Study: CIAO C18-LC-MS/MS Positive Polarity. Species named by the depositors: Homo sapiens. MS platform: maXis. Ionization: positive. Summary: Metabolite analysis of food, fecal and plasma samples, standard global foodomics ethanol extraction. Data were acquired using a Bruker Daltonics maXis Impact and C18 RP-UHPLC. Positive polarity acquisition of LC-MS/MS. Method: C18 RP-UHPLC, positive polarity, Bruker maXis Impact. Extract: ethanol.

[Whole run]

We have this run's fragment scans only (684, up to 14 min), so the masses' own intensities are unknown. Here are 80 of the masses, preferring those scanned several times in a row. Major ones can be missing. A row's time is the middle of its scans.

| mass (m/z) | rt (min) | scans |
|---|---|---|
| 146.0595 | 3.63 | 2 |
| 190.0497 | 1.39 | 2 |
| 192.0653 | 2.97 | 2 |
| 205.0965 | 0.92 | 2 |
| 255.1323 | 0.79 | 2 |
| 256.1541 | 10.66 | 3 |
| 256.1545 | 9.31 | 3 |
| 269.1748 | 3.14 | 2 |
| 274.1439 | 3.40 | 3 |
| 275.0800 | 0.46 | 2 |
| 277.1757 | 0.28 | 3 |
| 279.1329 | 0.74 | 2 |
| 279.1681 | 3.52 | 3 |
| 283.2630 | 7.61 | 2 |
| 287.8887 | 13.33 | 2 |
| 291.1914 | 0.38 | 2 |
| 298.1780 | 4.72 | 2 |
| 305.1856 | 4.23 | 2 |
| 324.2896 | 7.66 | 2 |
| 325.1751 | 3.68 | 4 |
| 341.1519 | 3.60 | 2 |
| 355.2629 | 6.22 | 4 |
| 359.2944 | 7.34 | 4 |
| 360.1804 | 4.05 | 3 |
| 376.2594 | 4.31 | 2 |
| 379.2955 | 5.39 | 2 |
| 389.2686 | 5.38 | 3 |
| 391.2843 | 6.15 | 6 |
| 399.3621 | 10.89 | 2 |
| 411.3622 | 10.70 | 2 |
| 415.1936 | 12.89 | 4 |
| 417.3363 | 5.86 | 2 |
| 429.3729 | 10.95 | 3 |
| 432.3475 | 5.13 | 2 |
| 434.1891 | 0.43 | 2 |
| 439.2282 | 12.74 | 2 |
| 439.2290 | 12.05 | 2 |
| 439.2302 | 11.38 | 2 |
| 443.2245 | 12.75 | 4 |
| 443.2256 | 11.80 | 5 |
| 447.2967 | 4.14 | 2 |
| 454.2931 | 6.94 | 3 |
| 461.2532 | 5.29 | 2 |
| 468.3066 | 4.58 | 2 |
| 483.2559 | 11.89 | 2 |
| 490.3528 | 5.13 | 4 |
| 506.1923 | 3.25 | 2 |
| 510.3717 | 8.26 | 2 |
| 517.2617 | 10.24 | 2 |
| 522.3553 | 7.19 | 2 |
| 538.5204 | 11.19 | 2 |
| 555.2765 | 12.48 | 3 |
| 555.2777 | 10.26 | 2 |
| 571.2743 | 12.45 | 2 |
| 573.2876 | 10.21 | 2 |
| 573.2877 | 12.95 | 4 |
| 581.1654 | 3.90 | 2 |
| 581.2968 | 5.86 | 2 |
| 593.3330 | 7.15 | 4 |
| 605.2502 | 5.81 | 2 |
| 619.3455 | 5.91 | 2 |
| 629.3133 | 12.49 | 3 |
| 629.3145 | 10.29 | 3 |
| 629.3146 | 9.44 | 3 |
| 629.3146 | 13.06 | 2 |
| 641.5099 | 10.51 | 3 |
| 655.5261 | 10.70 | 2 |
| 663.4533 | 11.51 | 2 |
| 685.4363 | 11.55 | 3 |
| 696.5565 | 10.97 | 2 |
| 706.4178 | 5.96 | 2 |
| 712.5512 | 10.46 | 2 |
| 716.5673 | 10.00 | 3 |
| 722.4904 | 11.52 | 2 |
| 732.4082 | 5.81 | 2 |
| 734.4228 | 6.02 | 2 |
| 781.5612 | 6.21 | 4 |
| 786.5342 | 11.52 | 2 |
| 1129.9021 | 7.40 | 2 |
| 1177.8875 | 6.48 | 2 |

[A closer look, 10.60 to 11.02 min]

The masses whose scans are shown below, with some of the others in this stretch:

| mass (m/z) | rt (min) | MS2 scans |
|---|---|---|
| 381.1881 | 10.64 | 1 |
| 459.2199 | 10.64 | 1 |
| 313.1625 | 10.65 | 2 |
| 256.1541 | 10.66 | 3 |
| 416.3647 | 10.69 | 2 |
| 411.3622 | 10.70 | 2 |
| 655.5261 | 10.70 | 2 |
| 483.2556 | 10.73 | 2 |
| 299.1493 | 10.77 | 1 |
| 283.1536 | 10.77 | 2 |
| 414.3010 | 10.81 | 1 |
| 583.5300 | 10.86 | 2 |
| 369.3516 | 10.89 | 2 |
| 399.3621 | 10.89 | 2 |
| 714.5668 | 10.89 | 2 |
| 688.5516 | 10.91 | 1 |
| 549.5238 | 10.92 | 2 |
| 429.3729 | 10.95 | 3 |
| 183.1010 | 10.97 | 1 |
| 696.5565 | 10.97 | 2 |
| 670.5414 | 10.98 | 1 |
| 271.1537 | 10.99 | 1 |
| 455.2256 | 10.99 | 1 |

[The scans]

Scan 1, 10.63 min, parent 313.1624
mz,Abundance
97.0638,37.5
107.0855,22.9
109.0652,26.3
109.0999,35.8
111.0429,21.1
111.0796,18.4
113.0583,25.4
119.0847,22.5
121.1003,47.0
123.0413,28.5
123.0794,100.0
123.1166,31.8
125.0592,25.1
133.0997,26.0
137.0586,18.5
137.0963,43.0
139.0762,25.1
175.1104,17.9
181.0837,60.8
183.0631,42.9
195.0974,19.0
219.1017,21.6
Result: Mass differences fit C6H12O6 to 133.0997. Small ions: 125.0592 C7H9O2+, 123.1166 C9H15+, 119.0847 C9H11+, 107.0855 C8H11+.

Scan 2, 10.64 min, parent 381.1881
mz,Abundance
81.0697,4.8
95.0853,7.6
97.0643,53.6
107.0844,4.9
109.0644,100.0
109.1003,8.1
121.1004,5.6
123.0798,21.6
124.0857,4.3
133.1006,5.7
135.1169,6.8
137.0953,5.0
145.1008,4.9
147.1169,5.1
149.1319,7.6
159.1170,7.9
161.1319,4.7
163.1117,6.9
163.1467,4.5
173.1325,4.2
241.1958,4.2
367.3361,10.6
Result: Tentative formulas, best first: C24H29O2S+, score 0.39; C18H30NaO7+, score 0.15. Small ions: 163.1117 C11H15O+, 149.1319 C11H17+, 147.1169 C11H15+, 135.1169 C10H15+, 133.1006 C10H13+, 109.1003 C8H13+, 109.0644 C7H9O+, 97.0643 C6H9O+, 95.0853 C7H11+.

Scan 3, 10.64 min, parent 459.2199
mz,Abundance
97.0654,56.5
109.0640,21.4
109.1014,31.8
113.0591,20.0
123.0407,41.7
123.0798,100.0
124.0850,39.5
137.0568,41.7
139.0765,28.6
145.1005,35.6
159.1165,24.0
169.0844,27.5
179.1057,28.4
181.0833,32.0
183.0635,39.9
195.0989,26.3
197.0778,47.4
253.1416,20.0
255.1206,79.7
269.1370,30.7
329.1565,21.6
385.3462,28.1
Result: Small ions: 159.1165 C12H15+, 145.1005 C11H13+, 113.0591 C6H9O2+, 109.1014 C8H13+, 109.0640 C7H9O+.

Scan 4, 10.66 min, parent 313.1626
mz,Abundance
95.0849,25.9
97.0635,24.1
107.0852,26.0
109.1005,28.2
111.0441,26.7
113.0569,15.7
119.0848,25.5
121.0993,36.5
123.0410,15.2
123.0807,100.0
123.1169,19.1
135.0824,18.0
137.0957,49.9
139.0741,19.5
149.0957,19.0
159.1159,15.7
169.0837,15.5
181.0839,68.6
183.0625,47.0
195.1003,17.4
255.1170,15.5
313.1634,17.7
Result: Best ion formula, uncertain: C14H26NaO6+. This spectrum alone may not be enough to confirm it.
Peaks:
  95.0849 C7H11+
  97.0635 C6H9O+
  107.0852 C8H11+
  109.1005 C8H13+
  111.0441 C6H7O2+
  113.0569 C4H10NaO2+
  119.0848 C9H11+
  123.1169 C9H15+
  137.0957 C9H13O+
  139.0741 C8H11O2+
  149.0957 C10H13O+
  159.1159 C12H15+
  169.0837 C7H14NaO3+
  181.0839 C8H14NaO3+
  183.0625 C7H12NaO4+
  195.1003 C11H15O3+
  313.1634 C14H26NaO6+ (precursor)

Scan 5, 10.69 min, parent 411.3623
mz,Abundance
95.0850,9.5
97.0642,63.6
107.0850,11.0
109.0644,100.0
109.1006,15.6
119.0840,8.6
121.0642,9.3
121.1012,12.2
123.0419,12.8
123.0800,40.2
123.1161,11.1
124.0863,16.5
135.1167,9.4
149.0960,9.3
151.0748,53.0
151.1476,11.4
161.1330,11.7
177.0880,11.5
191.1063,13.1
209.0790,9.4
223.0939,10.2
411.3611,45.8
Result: Small ions: 151.1476 C11H19+, 149.0960 C10H13O+, 135.1167 C10H15+, 123.1161 C9H15+, 121.0642 C8H9O+, 109.1006 C8H13+, 109.0644 C7H9O+, 107.0850 C8H11+, 97.0642 C6H9O+, 95.0850 C7H11+.

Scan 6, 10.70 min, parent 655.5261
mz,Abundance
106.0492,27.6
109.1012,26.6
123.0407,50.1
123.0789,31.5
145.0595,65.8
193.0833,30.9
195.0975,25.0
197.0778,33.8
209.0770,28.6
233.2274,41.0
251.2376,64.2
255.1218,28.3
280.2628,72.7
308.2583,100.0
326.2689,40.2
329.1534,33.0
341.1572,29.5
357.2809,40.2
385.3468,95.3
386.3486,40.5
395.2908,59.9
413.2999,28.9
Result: Best ion formula, uncertain: C37H71N2O7+.
Possible structures for C37H70N2O7 [M+H]+ (probability):
  CC(C)CCCCCCCCCCCC(=O)OC(CCCCCCCCCCCC(C)C)CC(=O)NCC(=O)NC(CO)C(=O)O 40%
  something else 60%
Peaks:
  106.0492 C3H8NO3+
  109.1012 C8H13+
  145.0595 C5H9N2O3+
  195.0975 C6H15N2O5+
  255.1218 C13H19O5+
  280.2628 C18H34NO+
  308.2583 C19H34NO2+
  326.2689 C19H36NO3+
  341.1572 C17H25O7+
  413.2999 C22H41N2O5+

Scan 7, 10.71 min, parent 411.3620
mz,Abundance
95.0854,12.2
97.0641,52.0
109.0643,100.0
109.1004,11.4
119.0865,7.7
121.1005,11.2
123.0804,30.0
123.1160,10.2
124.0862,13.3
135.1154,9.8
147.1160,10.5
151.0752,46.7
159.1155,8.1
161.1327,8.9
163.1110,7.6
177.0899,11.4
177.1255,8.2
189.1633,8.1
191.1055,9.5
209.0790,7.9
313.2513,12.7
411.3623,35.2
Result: Best ion formula, uncertain: C29H47O+. This ion alone may not settle the call.
Peaks:
  95.0854 C7H11+
  97.0641 C6H9O+
  109.0643 C7H9O+
  109.1004 C8H13+
  123.1160 C9H15+
  135.1154 C10H15+
  147.1160 C11H15+
  159.1155 C12H15+
  161.1327 C12H17+
  163.1110 C11H15O+
  189.1633 C14H21+
  313.2513 C22H33O+ loss of C7H14
  411.3623 C29H47O+ (precursor)

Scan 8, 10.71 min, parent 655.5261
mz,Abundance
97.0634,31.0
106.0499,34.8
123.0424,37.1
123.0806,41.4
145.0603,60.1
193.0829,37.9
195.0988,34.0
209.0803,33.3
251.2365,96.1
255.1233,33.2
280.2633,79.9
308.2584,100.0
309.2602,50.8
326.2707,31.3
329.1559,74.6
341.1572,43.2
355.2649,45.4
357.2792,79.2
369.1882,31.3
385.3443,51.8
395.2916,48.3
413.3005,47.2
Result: Likely formula C37H70N2O7 ([M+H]+, ion C37H71N2O7+). A better scan would help confirm this.
Possible structures for C37H70N2O7 [M+H]+ (probability):
  NAGlySer 15:0/17:0, CCCCCCCCCCCCCCC(=O)OC(CCCCCCCC)CCCCCCCC(=O)NCC(=O)NC(CO)C(=O)O 22%
  CC(C)CCCCCCCCCCCC(=O)OC(CCCCCCCCCCCC(C)C)CC(=O)NCC(=O)NC(CO)C(=O)O 16%
  CCCCCCCCCCCCCCCC(=O)OC(CCCCCCCCCCCCCC)C(=O)NCC(=O)NC(CO)C(=O)O 4%
  CCCC(C)CCCCCCCCCC(CC(=O)NCC(=O)NC(CO)C(=O)O)OC(=O)CCCCCCCCCCCC(C)C 3%
  something else 55%
Peaks:
  106.0499 C3H8NO3+
  145.0603 C5H9N2O3+
  251.2365 C17H31O+
  280.2633 C18H34NO+
  308.2584 C19H34NO2+
  326.2707 C22H34N2+•
  341.1572 C17H25O7+
  413.3005 C22H41N2O5+

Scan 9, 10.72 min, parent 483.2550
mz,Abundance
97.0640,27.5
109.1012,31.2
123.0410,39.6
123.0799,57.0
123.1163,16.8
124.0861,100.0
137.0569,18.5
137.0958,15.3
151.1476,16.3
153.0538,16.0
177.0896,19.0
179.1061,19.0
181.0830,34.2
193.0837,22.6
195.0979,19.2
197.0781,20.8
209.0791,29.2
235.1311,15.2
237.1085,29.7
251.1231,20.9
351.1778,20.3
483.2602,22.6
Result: Small ions: 153.0538 C8H9O3+, 151.1476 C11H19+, 137.0958 C9H13O+, 124.0861 C6H10N3+, 123.1163 C9H15+, 109.1012 C8H13+.

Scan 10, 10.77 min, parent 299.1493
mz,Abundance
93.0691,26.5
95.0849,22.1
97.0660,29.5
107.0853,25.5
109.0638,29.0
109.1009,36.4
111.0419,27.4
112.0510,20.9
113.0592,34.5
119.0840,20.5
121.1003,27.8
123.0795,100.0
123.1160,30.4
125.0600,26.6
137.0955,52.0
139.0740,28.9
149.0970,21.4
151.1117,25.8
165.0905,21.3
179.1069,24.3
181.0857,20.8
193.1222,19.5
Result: Best ion formula, uncertain: C15H23O6+.
Peaks:
  93.0691 C7H9+
  95.0849 C7H11+
  107.0853 C8H11+
  109.0638 C7H9O+
  109.1009 C8H13+
  113.0592 C6H9O2+
  123.1160 C9H15+
  125.0600 C7H9O2+
  137.0955 C9H13O+
  139.0740 C8H11O2+
  151.1117 C10H15O+
  165.0905 C10H13O2+
  179.1069 C11H15O2+
  181.0857 C10H13O3+
  193.1222 C12H17O2+

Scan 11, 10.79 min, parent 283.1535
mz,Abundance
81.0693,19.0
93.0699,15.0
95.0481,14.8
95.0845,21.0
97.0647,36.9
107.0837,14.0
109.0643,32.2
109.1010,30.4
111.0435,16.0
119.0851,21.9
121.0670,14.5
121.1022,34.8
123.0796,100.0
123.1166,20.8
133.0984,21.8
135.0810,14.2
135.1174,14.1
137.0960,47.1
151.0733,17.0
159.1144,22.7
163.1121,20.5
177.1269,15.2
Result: [M+H]+ of C15H22O5, probably artemisinin, CC1CCC2C(C)C(=O)OC3OC4(C)CCC1C32OO4.
Possible structures for C15H22O5 [M+H]+ (probability):
  artemisinin, CC1CCC2C(C)C(=O)OC3OC4(C)CCC1C32OO4 71%
  CC1CCC2CC(=O)OC3(C)OC4(C)CCC1C23OO4 5%
  CC1CCC23OOC(C)(O2)C2OC3(C1)C(C)C(=O)C2C 4%
  CC1COC2OC3(C)CCC4C(C)C(=O)CC1C24OO3 3%
  something else 17%
Peaks:
  81.0693 C6H9+
  93.0699 C7H9+
  95.0481 C6H7O+
  95.0845 C7H11+
  97.0647 C6H9O+
  109.0643 C7H9O+
  109.1010 C8H13+
  111.0435 C6H7O2+
  119.0851 C9H11+
  123.1166 C9H15+
  137.0960 C9H13O+
  163.1121 C11H15O+
  177.1269 C12H17O+

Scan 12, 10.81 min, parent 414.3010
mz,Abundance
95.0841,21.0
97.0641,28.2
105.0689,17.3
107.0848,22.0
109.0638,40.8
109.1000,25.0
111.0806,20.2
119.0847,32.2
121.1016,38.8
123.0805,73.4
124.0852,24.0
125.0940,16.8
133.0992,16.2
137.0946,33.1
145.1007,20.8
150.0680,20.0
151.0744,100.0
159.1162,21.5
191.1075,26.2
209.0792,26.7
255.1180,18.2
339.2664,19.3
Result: Best ion formula, uncertain: C26H40NO3+. A better scan would help confirm this.
Peaks:
  97.0641 C6H9O+
  105.0689 C8H9+
  107.0848 C8H11+
  109.0638 C7H9O+
  109.1000 C8H13+
  111.0806 C7H11O+
  119.0847 C9H11+
  145.1007 C11H13+
  150.0680 C9H10O2+•
  151.0744 C9H11O2+
  159.1162 C12H15+
  339.2664 C24H35O+ loss of C2H5NO2

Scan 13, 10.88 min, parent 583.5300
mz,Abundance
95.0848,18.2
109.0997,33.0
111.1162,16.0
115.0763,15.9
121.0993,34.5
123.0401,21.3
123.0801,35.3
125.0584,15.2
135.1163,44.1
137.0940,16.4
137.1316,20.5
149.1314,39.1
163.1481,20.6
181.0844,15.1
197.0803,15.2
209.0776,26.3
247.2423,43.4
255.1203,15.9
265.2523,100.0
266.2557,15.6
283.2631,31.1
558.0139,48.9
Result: [M+H]+ of C36H70O5; a weak lead is 12-(12-hydroxyoctadecanoyloxy)octadecanoic acid, CCCCCCC(O)CCCCCCCCCCC(=O)OC(CCCCCC)CCCCCCCCCCC(=O)O or something close to it.
Possible structures for C36H70O5 [M+H]+ (probability):
  12-(12-hydroxyoctadecanoyloxy)octadecanoic acid, CCCCCCC(O)CCCCCCCCCCC(=O)OC(CCCCCC)CCCCCCCCCCC(=O)O 14%
  12-(7-hydroxyoctadecanoyloxy)octadecanoic acid, CCCCCCCCCCCC(O)CCCCCC(=O)OC(CCCCCC)CCCCCCCCCCC(=O)O 9%
  18-(18-hydroxyoctadecanoyloxy)octadecanoic acid, O=C(O)CCCCCCCCCCCCCCCCCOC(=O)CCCCCCCCCCCCCCCCCO 6%
  4-(12-hydroxyoctadecanoyloxy)octadecanoic acid, CCCCCCCCCCCCCCC(CCC(=O)O)OC(=O)CCCCCCCCCCC(O)CCCCCC 4%
  12-hydroxyoctadecanoyl 12-hydroxyoctadecanoate, CCCCCCC(O)CCCCCCCCCCC(=O)OC(=O)CCCCCCCCCCC(O)CCCCCC 4%
  something else 63%
Peaks:
  95.0848 C7H11+
  111.1162 C8H15+
  125.0584 C7H9O2+
  135.1163 C10H15+
  137.1316 C10H17+
  149.1314 C11H17+
  163.1481 C12H19+
  181.0844 C10H13O3+
  265.2523 C18H33O+
  283.2631 C18H35O2+

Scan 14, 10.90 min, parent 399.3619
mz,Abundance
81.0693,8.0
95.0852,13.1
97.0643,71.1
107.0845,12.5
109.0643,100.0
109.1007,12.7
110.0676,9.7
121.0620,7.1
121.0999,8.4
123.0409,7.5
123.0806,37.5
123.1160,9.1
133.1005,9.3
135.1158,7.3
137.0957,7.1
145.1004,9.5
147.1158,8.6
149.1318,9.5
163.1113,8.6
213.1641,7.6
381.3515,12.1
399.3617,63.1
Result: Tentatively campest-4-en-3-one, CC(C)C(C)CCC(C)C1CCC2C3CCC4=CC(=O)CCC4(C)C3CCC12C (C28H46O, [M+H]+). Class: Steroids and steroid derivatives.
Possible structures for C28H46O [M+H]+ (probability):
  campest-4-en-3-one, CC(C)C(C)CCC(C)C1CCC2C3CCC4=CC(=O)CCC4(C)C3CCC12C 68%
  CCC(C)CCCC(C)C1CCC2C3CCC4=CC(=O)CCC4(C)C3CCC12C 3%
  something else 29%
Peaks:
  81.0693 C6H9+
  95.0852 C7H11+
  97.0643 C6H9O+
  107.0845 C8H11+
  109.0643 C7H9O+
  109.1007 C8H13+
  123.1160 C9H15+
  133.1005 C10H13+
  135.1158 C10H15+
  137.0957 C9H13O+
  145.1004 C11H13+
  147.1158 C11H15+
  149.1318 C11H17+
  163.1113 C11H15O+
  381.3515 C28H45+ loss of H2O
  399.3617 C28H47O+ (precursor)

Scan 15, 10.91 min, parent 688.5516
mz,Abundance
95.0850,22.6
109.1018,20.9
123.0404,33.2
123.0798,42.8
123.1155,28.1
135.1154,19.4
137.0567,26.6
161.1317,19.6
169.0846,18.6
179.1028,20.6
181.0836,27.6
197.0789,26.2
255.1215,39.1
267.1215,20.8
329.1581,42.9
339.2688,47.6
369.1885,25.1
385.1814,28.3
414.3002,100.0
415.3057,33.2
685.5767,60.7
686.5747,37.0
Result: [M+H]+ of C42H73NO6; a weak lead is CCCCCCCCCCCCCCCC(=O)OC1CCC2(C)C(CCC3C2CC(O)C2(C)C(C(C)CCC(=O)NCC(=O)O)CCC32)C1 or something close to it.

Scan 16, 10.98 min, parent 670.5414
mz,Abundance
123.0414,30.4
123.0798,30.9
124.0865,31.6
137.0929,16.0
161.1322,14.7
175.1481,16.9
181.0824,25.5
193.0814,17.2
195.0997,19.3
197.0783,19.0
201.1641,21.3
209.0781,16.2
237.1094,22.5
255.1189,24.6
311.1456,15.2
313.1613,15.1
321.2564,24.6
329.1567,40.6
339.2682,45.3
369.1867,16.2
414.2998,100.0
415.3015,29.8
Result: Comes out with scan 15, and the two masses fit one molecule, C42H73NO6, as [M+H]+ there and [M+H-H2O]+ here. Without that clue: Small ions: 161.1322 C12H17+, 124.0865 C6H10N3+.

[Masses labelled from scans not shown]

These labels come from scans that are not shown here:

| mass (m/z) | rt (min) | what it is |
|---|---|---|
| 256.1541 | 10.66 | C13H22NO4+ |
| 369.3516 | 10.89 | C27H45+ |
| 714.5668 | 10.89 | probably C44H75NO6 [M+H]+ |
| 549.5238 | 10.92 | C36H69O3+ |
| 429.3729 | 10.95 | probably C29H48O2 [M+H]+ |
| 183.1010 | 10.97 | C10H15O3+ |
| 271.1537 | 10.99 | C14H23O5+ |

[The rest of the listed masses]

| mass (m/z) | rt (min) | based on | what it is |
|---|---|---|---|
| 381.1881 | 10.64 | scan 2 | no label |
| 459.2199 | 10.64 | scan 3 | no label |
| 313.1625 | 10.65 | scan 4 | tentatively C14H26NaO6+ |
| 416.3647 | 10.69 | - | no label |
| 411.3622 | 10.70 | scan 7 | tentatively C29H47O+ |
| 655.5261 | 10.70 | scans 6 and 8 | probably C37H70N2O7 [M+H]+ |
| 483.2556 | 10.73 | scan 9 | no label |
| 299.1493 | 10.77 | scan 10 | tentatively C15H23O6+ |
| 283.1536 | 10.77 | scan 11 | likely artemisinin, C15H22O5 [M+H]+ |
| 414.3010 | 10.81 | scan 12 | tentatively C26H40NO3+ |
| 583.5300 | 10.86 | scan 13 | tentatively 12-(12-hydroxyoctadecanoyloxy)octadecanoic acid or an isomer, C36H70O5 [M+H]+, usually a lab contaminant |
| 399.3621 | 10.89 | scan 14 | tentatively campest-4-en-3-one, C28H46O [M+H]+ |
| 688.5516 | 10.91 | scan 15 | tentatively CCCCCCCCCCCCCCCC(=O)OC1CCC2(C)C(CCC3C2CC(O)C2(C)C(C(C)CCC(=O)NCC(=O)O)CCC32)C1 or an isomer, C42H73NO6 [M+H]+ |
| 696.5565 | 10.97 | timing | probably [M+H-H2O]+ of the molecule that gives 714.5668 (C44H75NO6) |
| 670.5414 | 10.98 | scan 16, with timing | probably [M+H-H2O]+ of the molecule that gives 688.5516 (C42H73NO6) |
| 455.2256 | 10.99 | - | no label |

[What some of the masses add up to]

- At 10.89 min, 2 masses probably come from one molecule, C44H75NO6: 714.5668 [M+H]+ and 696.5565 [M+H-H2O]+.
- At 10.91 min, 2 masses probably come from one molecule, tentatively CCCCCCCCCCCCCCCC(=O)OC1CCC2(C)C(CCC3C2CC(O)C2(C)C(C(C)CCC(=O)NCC(=O)O)CCC32)C1 or an isomer (C42H73NO6): 688.5516 [M+H]+ and 670.5414 [M+H-H2O]+.